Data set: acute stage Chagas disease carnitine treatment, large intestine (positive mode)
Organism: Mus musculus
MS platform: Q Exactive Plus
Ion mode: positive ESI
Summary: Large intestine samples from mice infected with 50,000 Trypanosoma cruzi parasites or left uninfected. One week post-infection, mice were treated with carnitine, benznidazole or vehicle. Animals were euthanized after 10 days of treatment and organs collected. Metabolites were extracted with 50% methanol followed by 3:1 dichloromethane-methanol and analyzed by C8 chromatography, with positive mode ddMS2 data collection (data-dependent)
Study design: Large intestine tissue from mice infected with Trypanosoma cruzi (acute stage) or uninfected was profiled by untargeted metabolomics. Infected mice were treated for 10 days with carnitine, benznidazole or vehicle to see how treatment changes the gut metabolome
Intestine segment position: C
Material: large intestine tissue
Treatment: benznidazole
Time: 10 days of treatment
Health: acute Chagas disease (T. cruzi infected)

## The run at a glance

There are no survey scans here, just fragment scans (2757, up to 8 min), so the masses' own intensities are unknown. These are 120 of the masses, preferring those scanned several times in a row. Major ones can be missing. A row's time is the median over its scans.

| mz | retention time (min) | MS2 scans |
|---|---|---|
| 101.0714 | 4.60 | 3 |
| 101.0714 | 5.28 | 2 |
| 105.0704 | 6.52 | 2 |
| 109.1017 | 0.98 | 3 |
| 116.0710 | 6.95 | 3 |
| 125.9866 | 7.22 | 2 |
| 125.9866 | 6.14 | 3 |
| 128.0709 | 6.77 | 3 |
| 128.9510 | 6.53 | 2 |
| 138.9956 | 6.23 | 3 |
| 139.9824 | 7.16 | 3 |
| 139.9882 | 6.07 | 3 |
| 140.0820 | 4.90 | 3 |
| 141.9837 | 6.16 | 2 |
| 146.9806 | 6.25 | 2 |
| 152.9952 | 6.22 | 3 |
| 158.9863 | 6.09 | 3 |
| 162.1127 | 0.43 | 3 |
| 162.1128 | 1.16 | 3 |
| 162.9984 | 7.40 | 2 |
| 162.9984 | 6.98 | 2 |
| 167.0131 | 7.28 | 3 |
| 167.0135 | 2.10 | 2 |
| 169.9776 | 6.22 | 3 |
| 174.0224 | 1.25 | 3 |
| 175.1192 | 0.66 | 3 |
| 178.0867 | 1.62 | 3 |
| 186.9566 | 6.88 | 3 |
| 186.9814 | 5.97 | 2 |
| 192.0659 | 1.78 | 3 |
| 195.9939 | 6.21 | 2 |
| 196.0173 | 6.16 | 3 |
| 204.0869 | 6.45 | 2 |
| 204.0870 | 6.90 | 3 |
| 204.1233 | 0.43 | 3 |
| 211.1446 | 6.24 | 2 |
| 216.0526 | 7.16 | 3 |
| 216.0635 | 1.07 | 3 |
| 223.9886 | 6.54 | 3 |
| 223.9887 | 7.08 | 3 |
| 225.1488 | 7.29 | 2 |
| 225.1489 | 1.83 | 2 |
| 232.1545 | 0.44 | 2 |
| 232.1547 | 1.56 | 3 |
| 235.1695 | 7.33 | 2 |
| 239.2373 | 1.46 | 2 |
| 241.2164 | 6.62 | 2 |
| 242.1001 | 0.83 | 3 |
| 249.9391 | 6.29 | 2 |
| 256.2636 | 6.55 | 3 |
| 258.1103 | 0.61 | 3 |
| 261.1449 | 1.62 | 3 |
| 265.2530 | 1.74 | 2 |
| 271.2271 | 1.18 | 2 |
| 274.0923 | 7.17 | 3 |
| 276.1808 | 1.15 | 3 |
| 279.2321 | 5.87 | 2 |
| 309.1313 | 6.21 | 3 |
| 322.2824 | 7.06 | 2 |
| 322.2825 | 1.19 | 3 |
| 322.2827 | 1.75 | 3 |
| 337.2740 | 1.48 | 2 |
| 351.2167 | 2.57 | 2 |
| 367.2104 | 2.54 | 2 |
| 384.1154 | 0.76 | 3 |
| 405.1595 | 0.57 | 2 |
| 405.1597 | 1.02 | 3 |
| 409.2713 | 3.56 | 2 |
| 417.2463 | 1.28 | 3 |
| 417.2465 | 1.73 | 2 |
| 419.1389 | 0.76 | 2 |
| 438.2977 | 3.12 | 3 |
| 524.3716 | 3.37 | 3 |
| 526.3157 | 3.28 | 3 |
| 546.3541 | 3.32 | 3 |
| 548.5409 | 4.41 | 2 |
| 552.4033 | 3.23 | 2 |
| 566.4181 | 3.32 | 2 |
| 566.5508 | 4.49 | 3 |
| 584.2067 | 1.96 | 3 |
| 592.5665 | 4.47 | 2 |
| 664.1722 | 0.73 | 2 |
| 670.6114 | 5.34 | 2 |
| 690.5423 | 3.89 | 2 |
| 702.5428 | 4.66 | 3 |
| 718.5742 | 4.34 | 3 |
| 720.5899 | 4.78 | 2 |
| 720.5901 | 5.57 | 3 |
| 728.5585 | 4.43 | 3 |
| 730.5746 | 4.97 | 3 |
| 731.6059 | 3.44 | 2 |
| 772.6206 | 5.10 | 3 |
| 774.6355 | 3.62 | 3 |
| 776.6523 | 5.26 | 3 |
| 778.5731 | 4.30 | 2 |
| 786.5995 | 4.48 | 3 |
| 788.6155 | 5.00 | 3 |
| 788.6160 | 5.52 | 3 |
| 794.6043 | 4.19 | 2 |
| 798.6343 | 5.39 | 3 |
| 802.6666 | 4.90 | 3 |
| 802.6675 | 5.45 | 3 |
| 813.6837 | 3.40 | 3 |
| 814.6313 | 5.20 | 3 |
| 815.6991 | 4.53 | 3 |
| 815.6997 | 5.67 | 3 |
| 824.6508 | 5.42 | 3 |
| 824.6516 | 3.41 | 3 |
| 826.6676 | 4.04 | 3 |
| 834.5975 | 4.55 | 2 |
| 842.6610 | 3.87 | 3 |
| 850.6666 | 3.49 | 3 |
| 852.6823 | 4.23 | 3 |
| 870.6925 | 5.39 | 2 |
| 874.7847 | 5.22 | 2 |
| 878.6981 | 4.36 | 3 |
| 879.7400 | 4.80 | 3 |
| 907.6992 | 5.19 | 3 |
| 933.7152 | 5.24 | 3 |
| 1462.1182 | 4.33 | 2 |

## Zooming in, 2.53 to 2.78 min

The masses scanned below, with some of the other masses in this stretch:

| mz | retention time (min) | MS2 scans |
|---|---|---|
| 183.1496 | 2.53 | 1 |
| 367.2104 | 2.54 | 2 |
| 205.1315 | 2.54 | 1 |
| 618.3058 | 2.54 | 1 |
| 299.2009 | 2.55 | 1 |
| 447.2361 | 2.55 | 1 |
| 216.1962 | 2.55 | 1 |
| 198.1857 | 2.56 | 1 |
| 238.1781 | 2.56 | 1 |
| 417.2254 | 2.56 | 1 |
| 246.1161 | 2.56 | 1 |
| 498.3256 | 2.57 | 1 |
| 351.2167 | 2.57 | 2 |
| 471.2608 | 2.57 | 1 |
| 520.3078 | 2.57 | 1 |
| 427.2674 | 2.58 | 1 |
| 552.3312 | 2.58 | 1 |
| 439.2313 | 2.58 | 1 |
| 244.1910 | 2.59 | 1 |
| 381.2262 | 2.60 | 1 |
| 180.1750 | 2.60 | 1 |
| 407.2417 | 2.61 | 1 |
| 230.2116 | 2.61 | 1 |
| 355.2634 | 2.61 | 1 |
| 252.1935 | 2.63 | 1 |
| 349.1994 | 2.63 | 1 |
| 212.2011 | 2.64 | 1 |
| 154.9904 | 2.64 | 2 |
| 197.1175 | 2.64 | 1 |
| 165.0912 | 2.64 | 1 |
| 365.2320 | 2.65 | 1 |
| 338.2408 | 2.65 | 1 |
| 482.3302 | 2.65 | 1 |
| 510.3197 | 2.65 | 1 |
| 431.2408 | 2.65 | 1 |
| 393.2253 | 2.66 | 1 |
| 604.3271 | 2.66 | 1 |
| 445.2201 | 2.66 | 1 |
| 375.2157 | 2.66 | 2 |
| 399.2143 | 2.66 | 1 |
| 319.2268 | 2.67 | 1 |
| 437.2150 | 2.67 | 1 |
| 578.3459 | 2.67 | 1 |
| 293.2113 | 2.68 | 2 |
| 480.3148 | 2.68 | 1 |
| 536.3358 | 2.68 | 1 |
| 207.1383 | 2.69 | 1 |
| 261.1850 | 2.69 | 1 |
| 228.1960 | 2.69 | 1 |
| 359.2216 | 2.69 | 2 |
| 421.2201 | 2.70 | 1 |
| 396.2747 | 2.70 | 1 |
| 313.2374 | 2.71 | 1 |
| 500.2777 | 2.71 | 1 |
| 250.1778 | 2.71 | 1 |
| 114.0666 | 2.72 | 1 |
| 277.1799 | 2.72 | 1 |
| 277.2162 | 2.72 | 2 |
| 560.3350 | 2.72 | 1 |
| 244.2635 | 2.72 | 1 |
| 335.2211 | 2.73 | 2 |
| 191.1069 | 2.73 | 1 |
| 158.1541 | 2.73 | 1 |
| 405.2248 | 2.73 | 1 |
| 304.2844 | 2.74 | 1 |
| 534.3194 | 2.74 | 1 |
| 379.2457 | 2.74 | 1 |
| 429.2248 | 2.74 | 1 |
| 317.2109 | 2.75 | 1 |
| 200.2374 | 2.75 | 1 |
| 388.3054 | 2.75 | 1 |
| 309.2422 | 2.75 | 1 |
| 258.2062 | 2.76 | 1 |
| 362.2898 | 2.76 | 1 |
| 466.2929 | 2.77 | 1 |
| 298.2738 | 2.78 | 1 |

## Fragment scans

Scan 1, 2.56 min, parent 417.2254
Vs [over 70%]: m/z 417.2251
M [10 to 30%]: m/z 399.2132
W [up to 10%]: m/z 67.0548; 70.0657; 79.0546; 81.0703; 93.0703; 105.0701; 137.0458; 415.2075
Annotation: By mass alone: 105.0701 C8H9+, 93.0703 C7H9+, 81.0703 C6H9+, 79.0546 C6H7+, 70.0657 C4H8N+, 67.0548 C5H7+.

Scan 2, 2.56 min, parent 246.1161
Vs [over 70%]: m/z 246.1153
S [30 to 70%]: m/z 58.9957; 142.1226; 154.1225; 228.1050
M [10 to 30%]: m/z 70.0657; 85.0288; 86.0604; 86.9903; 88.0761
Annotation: Composition C11H20NO3S+; not identified further. Class: Carboxylic acids and derivatives.
Assigned peaks:
- 246.1153 C11H20NO3S+ precursor
- 228.1050 C11H18NO2S+ loss of H2O
- 154.1225 C9H16NO+ loss of C2H4O2S
- 142.1226 C8H16NO+ loss of C3H4O2S
- 88.0761 C4H10NO+ loss of C7H10O2S
- 86.9903 C3H3OS+ loss of C8H17NO2
- 86.0604 C4H8NO+ loss of C7H12O2S
- 85.0288 C4H5O2+ loss of C7H15NOS
- 70.0657 C4H8N+ loss of C7H12O3S
- 58.9957 C2H3S+ loss of C9H17NO3

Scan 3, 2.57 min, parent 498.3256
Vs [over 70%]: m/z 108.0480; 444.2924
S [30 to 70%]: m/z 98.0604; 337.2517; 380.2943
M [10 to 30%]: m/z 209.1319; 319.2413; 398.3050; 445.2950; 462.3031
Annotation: [M+H]+ of C27H47NO5S; best candidate, uncertain: CC(CCC(=O)NCCS(C)=O)C1CCC2C3C(O)CC4CC(O)CCC4(C)C3CC(O)C12C. Class: Steroids and steroid derivatives.
Assigned peaks:
- 462.3031 C27H44NO3S+ loss of 2 H2O
- 444.2924 C27H42NO2S+ loss of 3 H2O
- 398.3050 C26H40NO2+
- 380.2943 C26H38NO+
- 337.2517 C24H33O+
- 319.2413 C24H31+
- 209.1319 C16H17+
- 108.0480 C3H10NOS+
- 98.0604 C5H8NO+
Possible structures for C27H47NO5S [M+H]+ (probability):
- CC(CCC(=O)NCCS(C)=O)C1CCC2C3C(O)CC4CC(O)CCC4(C)C3CC(O)C12C 0.56
- other 0.44

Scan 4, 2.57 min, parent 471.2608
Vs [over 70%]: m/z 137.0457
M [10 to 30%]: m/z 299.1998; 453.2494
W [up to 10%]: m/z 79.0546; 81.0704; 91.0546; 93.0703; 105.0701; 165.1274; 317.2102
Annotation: Mass differences fit H2O to 453.2494. Tentative formulas, best first: C25H35N4O5+, score 0.55. Top candidate: [M+H]+ of C25H34N4O5. If C25H35N4O5+: assigned product ions: 453.2494 C25H33N4O4+, 165.1274 C11H17O+, 105.0701 C8H9+, 93.0703 C7H9+, 91.0546 C7H7+, 81.0704 C6H9+, 79.0546 C6H7+.

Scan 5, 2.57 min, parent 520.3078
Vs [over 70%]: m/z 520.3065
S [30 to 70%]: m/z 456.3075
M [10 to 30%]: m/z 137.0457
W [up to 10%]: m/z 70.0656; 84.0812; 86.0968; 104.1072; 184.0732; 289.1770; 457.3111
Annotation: Appears at about the same time as scan 3, and the two masses fit one molecule, C27H47NO5S, as [M+H]+ there and [M+Na]+ here. That would make the ion C27H47NNaO5S+.
Assigned peaks:
- 520.3065 C27H47NNaO5S+ precursor
- 456.3075 C26H43NNaO4+ loss of CH4OS
- 289.1770 C16H26NaO3+
- 137.0457 C4H9O5+
- 104.1072 C5H14NO+
- 86.0968 C5H12N+
- 84.0812 C5H10N+
- 70.0656 C4H8N+

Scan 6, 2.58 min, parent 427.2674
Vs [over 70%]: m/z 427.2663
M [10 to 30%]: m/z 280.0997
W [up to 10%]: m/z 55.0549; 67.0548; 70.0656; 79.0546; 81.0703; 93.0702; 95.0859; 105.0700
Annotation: By mass alone: 105.0700 C8H9+, 95.0859 C7H11+, 93.0702 C7H9+, 81.0703 C6H9+, 79.0546 C6H7+, 70.0656 C4H8N+, 67.0548 C5H7+, 55.0549 C4H7+.

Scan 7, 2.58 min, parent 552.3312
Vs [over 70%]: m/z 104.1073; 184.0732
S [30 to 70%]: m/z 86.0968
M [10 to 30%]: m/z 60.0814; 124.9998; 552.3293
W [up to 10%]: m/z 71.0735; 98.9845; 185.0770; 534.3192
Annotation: Tentatively the lipid LPC 18:2;O2 (C26H50NO9P, [M+H]+).
Assigned peaks:
- 552.3293 C26H51NO9P+ precursor
- 534.3192 C26H49NO8P+ loss of H2O
- 184.0732 C5H15NO4P+
- 124.9998 C2H6O4P+
- 104.1073 C5H14NO+
- 86.0968 C5H12N+
- 60.0814 C3H10N+

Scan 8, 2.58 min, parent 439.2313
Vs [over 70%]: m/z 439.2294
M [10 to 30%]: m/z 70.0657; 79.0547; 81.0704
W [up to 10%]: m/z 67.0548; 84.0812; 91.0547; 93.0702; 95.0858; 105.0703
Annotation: By mass alone: 105.0703 C8H9+, 95.0858 C7H11+, 93.0702 C7H9+, 91.0547 C7H7+, 84.0812 C5H10N+, 81.0704 C6H9+, 79.0547 C6H7+, 70.0657 C4H8N+, 67.0548 C5H7+.

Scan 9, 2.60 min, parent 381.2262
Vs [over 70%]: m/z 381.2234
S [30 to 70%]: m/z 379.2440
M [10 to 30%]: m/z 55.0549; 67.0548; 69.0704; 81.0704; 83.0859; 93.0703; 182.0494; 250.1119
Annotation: Ion formula probably C19H34NaO6+. Another ion of the same compound would help confirm this.
Assigned peaks:
- 381.2234 C19H34NaO6+ precursor
- 93.0703 C7H9+
- 83.0859 C6H11+
- 81.0704 C6H9+
- 69.0704 C5H9+
- 67.0548 C5H7+
- 55.0549 C4H7+

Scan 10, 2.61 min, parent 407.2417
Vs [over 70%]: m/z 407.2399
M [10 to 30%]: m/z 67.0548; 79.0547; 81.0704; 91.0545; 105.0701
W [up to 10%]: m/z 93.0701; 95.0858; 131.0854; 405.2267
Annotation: By mass alone: 131.0854 C10H11+, 105.0701 C8H9+, 95.0858 C7H11+, 93.0701 C7H9+, 91.0545 C7H7+, 81.0704 C6H9+, 79.0547 C6H7+, 67.0548 C5H7+.

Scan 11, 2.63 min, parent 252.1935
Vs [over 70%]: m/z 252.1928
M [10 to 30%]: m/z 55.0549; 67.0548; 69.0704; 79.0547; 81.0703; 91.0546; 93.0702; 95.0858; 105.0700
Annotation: C13H27NNaO2+; most likely C13H27NO2 as [M+Na]+. No structure assigned. Another ion of the same compound would help confirm this.
Assigned peaks:
- 252.1928 C13H27NNaO2+ precursor
- 105.0700 C8H9+
- 95.0858 C7H11+
- 93.0702 C7H9+
- 91.0546 C7H7+
- 81.0703 C6H9+
- 79.0547 C6H7+
- 69.0704 C5H9+ loss of C8H18NNaO2
- 67.0548 C5H7+
- 55.0549 C4H7+ loss of C9H20NNaO2

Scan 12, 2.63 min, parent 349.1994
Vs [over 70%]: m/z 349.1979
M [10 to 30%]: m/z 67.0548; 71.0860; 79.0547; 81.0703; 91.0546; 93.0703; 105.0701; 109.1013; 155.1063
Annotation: Tentative formulas, best first: C20H29O5+, score 0.82. If C20H29O5+: assigned ions: 155.1063 C9H15O2+, 109.1013 C8H13+, 105.0701 C8H9+, 93.0703 C7H9+, 91.0546 C7H7+, 81.0703 C6H9+, 79.0547 C6H7+, 71.0860 C5H11+, 67.0548 C5H7+.

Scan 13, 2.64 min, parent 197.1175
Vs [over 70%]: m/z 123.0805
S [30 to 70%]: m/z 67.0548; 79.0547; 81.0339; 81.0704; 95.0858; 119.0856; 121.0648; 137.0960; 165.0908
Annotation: Composition C11H17O3+; not identified further.
Assigned peaks:
- 165.0908 C10H13O2+ loss of CH4O
- 137.0960 C9H13O+ loss of C2H4O2
- 123.0805 C8H11O+ loss of C3H6O2
- 121.0648 C8H9O+ loss of C3H8O2
- 119.0856 C9H11+ loss of C2H6O3
- 95.0858 C7H11+ loss of C4H6O3
- 81.0704 C6H9+ loss of C5H8O3
- 81.0339 C5H5O+ loss of C6H12O2
- 79.0547 C6H7+ loss of C5H10O3
- 67.0548 C5H7+ loss of C6H10O3

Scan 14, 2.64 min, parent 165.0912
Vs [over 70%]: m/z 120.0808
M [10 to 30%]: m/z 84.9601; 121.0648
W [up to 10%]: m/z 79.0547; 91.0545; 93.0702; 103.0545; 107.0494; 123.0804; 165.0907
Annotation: By mass alone: 120.0808 C8H10N+, 107.0494 C7H7O+, 103.0545 C8H7+, 93.0702 C7H9+, 91.0545 C7H7+, 79.0547 C6H7+.

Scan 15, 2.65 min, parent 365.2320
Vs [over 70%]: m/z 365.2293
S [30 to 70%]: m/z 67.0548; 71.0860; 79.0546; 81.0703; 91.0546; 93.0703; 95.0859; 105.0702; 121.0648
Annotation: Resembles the [M+H]+ spectrum of Corticosterone (CC12CCC(=O)C=C1CCC1C2C(O)CC2(C)C(C(=O)CO)CCC12, m/z 347.2217); the precursor differs by +H2O. Ion formula C21H33O5+. The link is tentative.
Assigned peaks:
- 365.2293 C21H33O5+ precursor
- 121.0648 C8H9O+
- 105.0702 C8H9+
- 95.0859 C7H11+
- 93.0703 C7H9+
- 91.0546 C7H7+
- 81.0703 C6H9+
- 79.0546 C6H7+
- 67.0548 C5H7+

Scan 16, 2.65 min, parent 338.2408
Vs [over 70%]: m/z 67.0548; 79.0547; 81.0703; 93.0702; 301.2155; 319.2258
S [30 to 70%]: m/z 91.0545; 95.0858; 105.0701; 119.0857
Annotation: C20H33O4+; most likely C20H32O4 as [M+H]+. No structure assigned. The selected precursor is its M+1 isotope peak.

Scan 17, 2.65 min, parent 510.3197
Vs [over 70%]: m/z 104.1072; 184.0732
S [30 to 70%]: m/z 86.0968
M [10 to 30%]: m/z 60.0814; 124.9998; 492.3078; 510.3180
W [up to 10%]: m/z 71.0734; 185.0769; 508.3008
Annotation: Tentatively the lipid LPC 16:1;O (C24H48NO8P, [M+H]+).
Assigned peaks:
- 510.3180 C24H49NO8P+ precursor
- 492.3078 C24H47NO7P+ loss of H2O
- 184.0732 C5H15NO4P+
- 124.9998 C2H6O4P+
- 104.1072 C5H14NO+
- 86.0968 C5H12N+
- 60.0814 C3H10N+

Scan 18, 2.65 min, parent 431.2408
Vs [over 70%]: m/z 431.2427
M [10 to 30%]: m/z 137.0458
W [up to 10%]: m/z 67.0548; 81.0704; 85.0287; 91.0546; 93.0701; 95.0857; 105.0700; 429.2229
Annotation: By mass alone: 105.0700 C8H9+, 95.0857 C7H11+, 93.0701 C7H9+, 91.0546 C7H7+, 85.0287 C4H5O2+, 81.0704 C6H9+, 67.0548 C5H7+.

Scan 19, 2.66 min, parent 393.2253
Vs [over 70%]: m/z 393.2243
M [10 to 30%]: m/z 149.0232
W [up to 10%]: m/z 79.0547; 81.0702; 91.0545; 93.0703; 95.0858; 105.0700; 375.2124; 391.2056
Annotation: Ion formula probably C20H34NaO6+.
Assigned peaks:
- 393.2243 C20H34NaO6+ precursor
- 149.0232 C8H5O3+
- 105.0700 C8H9+
- 95.0858 C7H11+
- 93.0703 C7H9+
- 91.0545 C7H7+
- 81.0702 C6H9+
- 79.0547 C6H7+

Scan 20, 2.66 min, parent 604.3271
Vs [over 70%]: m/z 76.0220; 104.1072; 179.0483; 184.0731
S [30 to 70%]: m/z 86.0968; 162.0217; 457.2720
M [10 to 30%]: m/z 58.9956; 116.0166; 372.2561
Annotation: By mass alone: 104.1072 C5H14NO+, 86.0968 C5H12N+.

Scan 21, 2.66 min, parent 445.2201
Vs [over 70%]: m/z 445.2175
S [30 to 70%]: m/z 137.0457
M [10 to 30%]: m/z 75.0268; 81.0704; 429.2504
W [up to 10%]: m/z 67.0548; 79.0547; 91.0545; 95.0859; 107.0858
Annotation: By mass alone: 107.0858 C8H11+, 95.0859 C7H11+, 91.0545 C7H7+, 81.0704 C6H9+, 79.0547 C6H7+, 67.0548 C5H7+.

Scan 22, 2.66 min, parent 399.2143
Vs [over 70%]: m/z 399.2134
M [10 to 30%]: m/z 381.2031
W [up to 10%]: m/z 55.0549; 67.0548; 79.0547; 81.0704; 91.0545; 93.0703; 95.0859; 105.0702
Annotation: Mass differences fit H2O to 381.2031. By mass alone: 105.0702 C8H9+, 95.0859 C7H11+, 93.0703 C7H9+, 91.0545 C7H7+, 81.0704 C6H9+, 79.0547 C6H7+, 67.0548 C5H7+, 55.0549 C4H7+. Tentative formulas, best first: C19H31N2O7+, score 0.17.

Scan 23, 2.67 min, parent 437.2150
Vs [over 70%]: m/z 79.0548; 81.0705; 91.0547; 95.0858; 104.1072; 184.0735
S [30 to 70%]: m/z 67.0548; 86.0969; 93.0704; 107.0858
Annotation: By mass alone: 107.0858 C8H11+, 104.1072 C5H14NO+, 95.0858 C7H11+, 93.0704 C7H9+, 91.0547 C7H7+, 86.0969 C5H12N+, 81.0705 C6H9+, 79.0548 C6H7+, 67.0548 C5H7+.

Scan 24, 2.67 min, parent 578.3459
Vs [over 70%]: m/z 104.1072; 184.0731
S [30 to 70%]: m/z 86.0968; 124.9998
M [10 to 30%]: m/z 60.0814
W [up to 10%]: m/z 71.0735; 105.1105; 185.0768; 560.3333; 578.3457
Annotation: Likely the lipid PC 20:2;O (C28H52NO9P, [M+H]+).
Assigned peaks:
- 578.3457 C28H53NO9P+ precursor
- 560.3333 C28H51NO8P+ loss of H2O
- 184.0731 C5H15NO4P+
- 124.9998 C2H6O4P+
- 104.1072 C5H14NO+
- 86.0968 C5H12N+
- 60.0814 C3H10N+

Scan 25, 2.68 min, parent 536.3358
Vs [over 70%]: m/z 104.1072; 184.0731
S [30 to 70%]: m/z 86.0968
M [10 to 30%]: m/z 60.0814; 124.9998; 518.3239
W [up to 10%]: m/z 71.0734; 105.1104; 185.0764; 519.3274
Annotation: C26H51NO8P+; most likely C26H50NO8P as [M+H]+. No structure assigned. Class: Glycerophospholipids.
Assigned peaks:
- 518.3239 C26H49NO7P+ loss of H2O
- 184.0731 C5H15NO4P+
- 124.9998 C2H6O4P+
- 104.1072 C5H14NO+
- 86.0968 C5H12N+
- 60.0814 C3H10N+

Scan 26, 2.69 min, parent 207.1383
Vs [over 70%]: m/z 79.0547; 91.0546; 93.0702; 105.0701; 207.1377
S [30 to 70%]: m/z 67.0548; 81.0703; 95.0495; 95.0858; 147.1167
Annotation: Mass differences fit C2H4O2 to 147.1167. By mass alone: 147.1167 C11H15+, 105.0701 C8H9+, 95.0858 C7H11+, 95.0495 C6H7O+, 93.0702 C7H9+, 91.0546 C7H7+, 81.0703 C6H9+, 79.0547 C6H7+, 67.0548 C5H7+.

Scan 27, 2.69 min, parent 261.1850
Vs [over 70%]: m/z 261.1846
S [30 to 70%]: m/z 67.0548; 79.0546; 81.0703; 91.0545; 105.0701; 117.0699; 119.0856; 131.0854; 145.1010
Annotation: Tentatively the lipid FA 17:4;O (C17H26O3, [M+H-H2O]+).
Assigned peaks:
- 261.1846 C17H25O2+ precursor
- 145.1010 C11H13+ loss of C6H12O2
- 131.0854 C10H11+ loss of C7H14O2
- 119.0856 C9H11+ loss of C8H14O2
- 117.0699 C9H9+ loss of C8H16O2
- 105.0701 C8H9+ loss of C9H16O2
- 91.0545 C7H7+ loss of C10H18O2
- 81.0703 C6H9+ loss of C11H16O2
- 79.0546 C6H7+ loss of C11H18O2
- 67.0548 C5H7+ loss of C12H18O2

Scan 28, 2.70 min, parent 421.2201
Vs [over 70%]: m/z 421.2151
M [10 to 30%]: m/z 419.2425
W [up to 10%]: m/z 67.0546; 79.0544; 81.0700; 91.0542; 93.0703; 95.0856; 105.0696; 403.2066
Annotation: By mass alone: 105.0696 C8H9+, 95.0856 C7H11+, 93.0703 C7H9+, 91.0542 C7H7+, 81.0700 C6H9+, 79.0544 C6H7+, 67.0546 C5H7+.

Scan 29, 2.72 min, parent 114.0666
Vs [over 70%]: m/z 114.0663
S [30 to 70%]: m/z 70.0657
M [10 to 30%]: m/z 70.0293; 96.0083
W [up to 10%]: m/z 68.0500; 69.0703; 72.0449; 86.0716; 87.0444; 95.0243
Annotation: C4H8N3O+; most likely C4H7N3O as [M+H]+. No structure assigned.

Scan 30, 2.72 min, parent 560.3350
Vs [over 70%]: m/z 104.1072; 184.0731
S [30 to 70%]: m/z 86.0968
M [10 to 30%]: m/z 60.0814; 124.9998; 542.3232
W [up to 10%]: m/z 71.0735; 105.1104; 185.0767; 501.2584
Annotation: Comes out with scan 24, and together they fit one molecule, C28H52NO9P, as [M+H]+ there and [M+H-H2O]+ here. So this ion is probably C28H51NO8P+.
Assigned peaks:
- 542.3232 C28H49NO7P+ loss of H2O
- 184.0731 C5H15NO4P+
- 124.9998 C2H6O4P+
- 104.1072 C5H14NO+
- 86.0968 C5H12N+
- 60.0814 C3H10N+

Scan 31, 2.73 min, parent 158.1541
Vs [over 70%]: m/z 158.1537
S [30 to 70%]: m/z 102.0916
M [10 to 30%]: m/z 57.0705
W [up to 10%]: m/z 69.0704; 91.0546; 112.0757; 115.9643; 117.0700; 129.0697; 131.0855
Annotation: C9H20NO+; most likely C9H19NO as [M+H]+. No structure assigned.
Assigned peaks:
- 158.1537 C9H20NO+ precursor
- 102.0916 C5H12NO+ loss of C4H8
- 69.0704 C5H9+ loss of C4H11NO
- 57.0705 C4H9+ loss of C5H11NO

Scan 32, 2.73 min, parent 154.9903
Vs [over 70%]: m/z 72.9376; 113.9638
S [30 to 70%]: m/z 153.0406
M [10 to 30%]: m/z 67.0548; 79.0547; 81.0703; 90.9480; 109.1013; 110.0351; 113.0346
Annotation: Reads as iron adduct ion (FeC4H7N2O+).

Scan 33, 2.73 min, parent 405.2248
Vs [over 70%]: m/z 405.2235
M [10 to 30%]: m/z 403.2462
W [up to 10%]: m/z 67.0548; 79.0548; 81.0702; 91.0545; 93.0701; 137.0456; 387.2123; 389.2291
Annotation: Ion formula probably C21H34NaO6+. Another ion of the same compound would help confirm this.
Assigned peaks:
- 405.2235 C21H34NaO6+ precursor
- 137.0456 C4H9O5+
- 93.0701 C7H9+
- 91.0545 C7H7+
- 81.0702 C6H9+
- 79.0548 C6H7+
- 67.0548 C5H7+

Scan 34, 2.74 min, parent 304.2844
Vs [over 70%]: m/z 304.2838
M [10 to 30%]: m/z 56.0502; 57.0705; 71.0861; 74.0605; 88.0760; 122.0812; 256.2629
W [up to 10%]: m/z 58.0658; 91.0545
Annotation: Tentatively N,N-bis(2-hydroxyethyl)tridecan-1-amine oxide, CCCCCCCCCCCCC[N+]([O-])(CCO)CCO or a related isomer (C17H37NO3, [M+H]+).
Assigned peaks:
- 304.2838 C17H38NO3+ precursor
- 256.2629 C16H34NO+ loss of CH4O2
- 122.0812 C4H12NO3+ loss of C13H26
- 91.0545 C7H7+
- 88.0760 C4H10NO+
- 74.0605 C3H8NO+
- 71.0861 C5H11+
- 58.0658 C3H8N+
- 57.0705 C4H9+
- 56.0502 C3H6N+

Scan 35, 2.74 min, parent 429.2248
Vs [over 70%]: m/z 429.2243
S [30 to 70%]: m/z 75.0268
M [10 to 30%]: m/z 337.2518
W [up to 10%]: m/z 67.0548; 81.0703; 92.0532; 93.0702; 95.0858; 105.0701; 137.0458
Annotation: By mass alone: 105.0701 C8H9+, 95.0858 C7H11+, 93.0702 C7H9+, 81.0703 C6H9+, 67.0548 C5H7+. Tentative formulas, best first: C21H37N2O3S2+, score 0.33.

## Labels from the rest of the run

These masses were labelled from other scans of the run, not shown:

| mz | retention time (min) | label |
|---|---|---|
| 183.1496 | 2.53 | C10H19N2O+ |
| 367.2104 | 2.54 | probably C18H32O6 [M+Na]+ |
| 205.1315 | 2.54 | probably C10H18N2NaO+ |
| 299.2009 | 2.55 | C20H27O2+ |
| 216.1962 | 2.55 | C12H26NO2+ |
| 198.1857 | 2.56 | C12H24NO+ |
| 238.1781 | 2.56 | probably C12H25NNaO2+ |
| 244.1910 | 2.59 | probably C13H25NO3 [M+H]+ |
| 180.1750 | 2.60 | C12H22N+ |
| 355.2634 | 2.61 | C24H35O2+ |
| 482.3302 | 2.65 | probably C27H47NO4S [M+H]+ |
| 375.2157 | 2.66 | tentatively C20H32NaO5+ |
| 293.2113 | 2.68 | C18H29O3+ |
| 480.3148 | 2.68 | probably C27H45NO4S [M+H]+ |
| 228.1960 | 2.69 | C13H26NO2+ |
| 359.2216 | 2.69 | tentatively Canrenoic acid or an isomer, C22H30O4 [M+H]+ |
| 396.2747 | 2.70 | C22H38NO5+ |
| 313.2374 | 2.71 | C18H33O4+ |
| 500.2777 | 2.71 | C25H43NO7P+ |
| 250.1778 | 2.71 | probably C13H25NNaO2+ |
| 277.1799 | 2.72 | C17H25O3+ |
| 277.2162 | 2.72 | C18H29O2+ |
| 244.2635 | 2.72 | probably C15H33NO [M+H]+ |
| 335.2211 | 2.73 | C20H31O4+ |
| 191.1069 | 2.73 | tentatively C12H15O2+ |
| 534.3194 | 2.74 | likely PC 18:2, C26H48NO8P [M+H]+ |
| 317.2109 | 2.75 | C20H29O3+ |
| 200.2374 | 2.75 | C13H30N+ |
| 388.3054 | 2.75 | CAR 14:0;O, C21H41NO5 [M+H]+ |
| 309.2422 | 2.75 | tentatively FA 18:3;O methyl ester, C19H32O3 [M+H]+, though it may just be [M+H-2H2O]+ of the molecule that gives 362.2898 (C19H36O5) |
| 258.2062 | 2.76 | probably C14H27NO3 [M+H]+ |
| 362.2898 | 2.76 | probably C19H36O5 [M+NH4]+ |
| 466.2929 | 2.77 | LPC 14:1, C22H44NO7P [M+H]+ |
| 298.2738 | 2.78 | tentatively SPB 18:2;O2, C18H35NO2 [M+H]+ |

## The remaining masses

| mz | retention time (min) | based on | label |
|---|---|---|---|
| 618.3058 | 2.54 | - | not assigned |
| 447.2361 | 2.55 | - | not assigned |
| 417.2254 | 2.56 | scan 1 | not assigned |
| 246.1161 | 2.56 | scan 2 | C11H20NO3S+ |
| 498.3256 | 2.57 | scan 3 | tentatively CC(CCC(=O)NCCS(C)=O)C1CCC2C3C(O)CC4CC(O)CCC4(C)C3CC(O)C12C, C27H47NO5S [M+H]+ |
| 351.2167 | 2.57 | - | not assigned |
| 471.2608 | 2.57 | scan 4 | not assigned |
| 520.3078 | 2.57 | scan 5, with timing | probably [M+Na]+ of the molecule that gives 498.3256 (C27H47NO5S) |
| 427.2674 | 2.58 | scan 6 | not assigned |
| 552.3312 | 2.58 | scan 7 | tentatively LPC 18:2;O2, C26H50NO9P [M+H]+ |
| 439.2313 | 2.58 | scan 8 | not assigned |
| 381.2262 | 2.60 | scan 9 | tentatively C19H34NaO6+ |
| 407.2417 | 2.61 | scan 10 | not assigned |
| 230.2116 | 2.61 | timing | probably [M+H]+ of the molecule that gives 252.1935 (C13H27NO2) |
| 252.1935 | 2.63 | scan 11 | probably C13H27NO2 [M+Na]+ |
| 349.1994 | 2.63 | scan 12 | not assigned |
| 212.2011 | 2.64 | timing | probably [M+H-H2O]+ of the molecule that gives 252.1935 (C13H27NO2) |
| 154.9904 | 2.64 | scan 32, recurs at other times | probably an iron adduct ion (perhaps background, or a peak's tail) |
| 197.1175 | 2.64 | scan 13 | C11H17O3+ |
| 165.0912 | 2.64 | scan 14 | not assigned |
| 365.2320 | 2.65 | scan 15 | C21H33O5+ |
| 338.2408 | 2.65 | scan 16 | perhaps an isotope peak of C20H33O4+ |
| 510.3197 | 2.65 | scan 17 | tentatively LPC 16:1;O, C24H48NO8P [M+H]+ |
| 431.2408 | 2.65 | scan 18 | not assigned |
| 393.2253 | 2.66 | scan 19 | tentatively C20H34NaO6+ |
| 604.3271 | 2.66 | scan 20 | not assigned |
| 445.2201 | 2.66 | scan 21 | not assigned |
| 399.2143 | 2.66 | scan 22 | not assigned |
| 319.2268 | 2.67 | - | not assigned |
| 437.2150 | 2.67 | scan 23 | not assigned |
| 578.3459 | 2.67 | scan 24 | likely PC 20:2;O, C28H52NO9P [M+H]+ |
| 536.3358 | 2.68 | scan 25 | probably C26H50NO8P [M+H]+ |
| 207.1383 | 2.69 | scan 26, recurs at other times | not assigned (perhaps background, or a peak's tail) |
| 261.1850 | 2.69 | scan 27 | tentatively FA 17:4;O, C17H26O3 [M+H-H2O]+ |
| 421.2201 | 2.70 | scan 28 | not assigned |
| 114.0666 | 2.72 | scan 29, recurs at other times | probably C4H7N3O [M+H]+ (perhaps background, or a peak's tail) |
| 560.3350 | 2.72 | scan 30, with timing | probably [M+H-H2O]+ of the molecule that gives 578.3459 (likely PC 20:2;O) |
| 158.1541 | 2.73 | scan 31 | probably C9H19NO [M+H]+ |
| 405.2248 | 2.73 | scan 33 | tentatively C21H34NaO6+ |
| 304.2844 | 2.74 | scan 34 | tentatively N,N-bis(2-hydroxyethyl)tridecan-1-amine oxide or an isomer, C17H37NO3 [M+H]+, usually a lab contaminant |
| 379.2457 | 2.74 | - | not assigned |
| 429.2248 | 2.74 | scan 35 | not assigned |

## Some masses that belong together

- At 2.57 min, 2 masses probably come from one molecule, tentatively CC(CCC(=O)NCCS(C)=O)C1CCC2C3C(O)CC4CC(O)CCC4(C)C3CC(O)C12C (C27H47NO5S): 498.3256 [M+H]+ and 520.3078 [M+Na]+.
- At 2.63 min, 3 masses probably come from one molecule, C13H27NO2: 252.1935 [M+Na]+, 230.2116 [M+H]+ and 212.2011 [M+H-H2O]+.
- At 2.67 min, 2 masses probably come from one molecule, likely PC 20:2;O (C28H52NO9P): 578.3459 [M+H]+ and 560.3350 [M+H-H2O]+.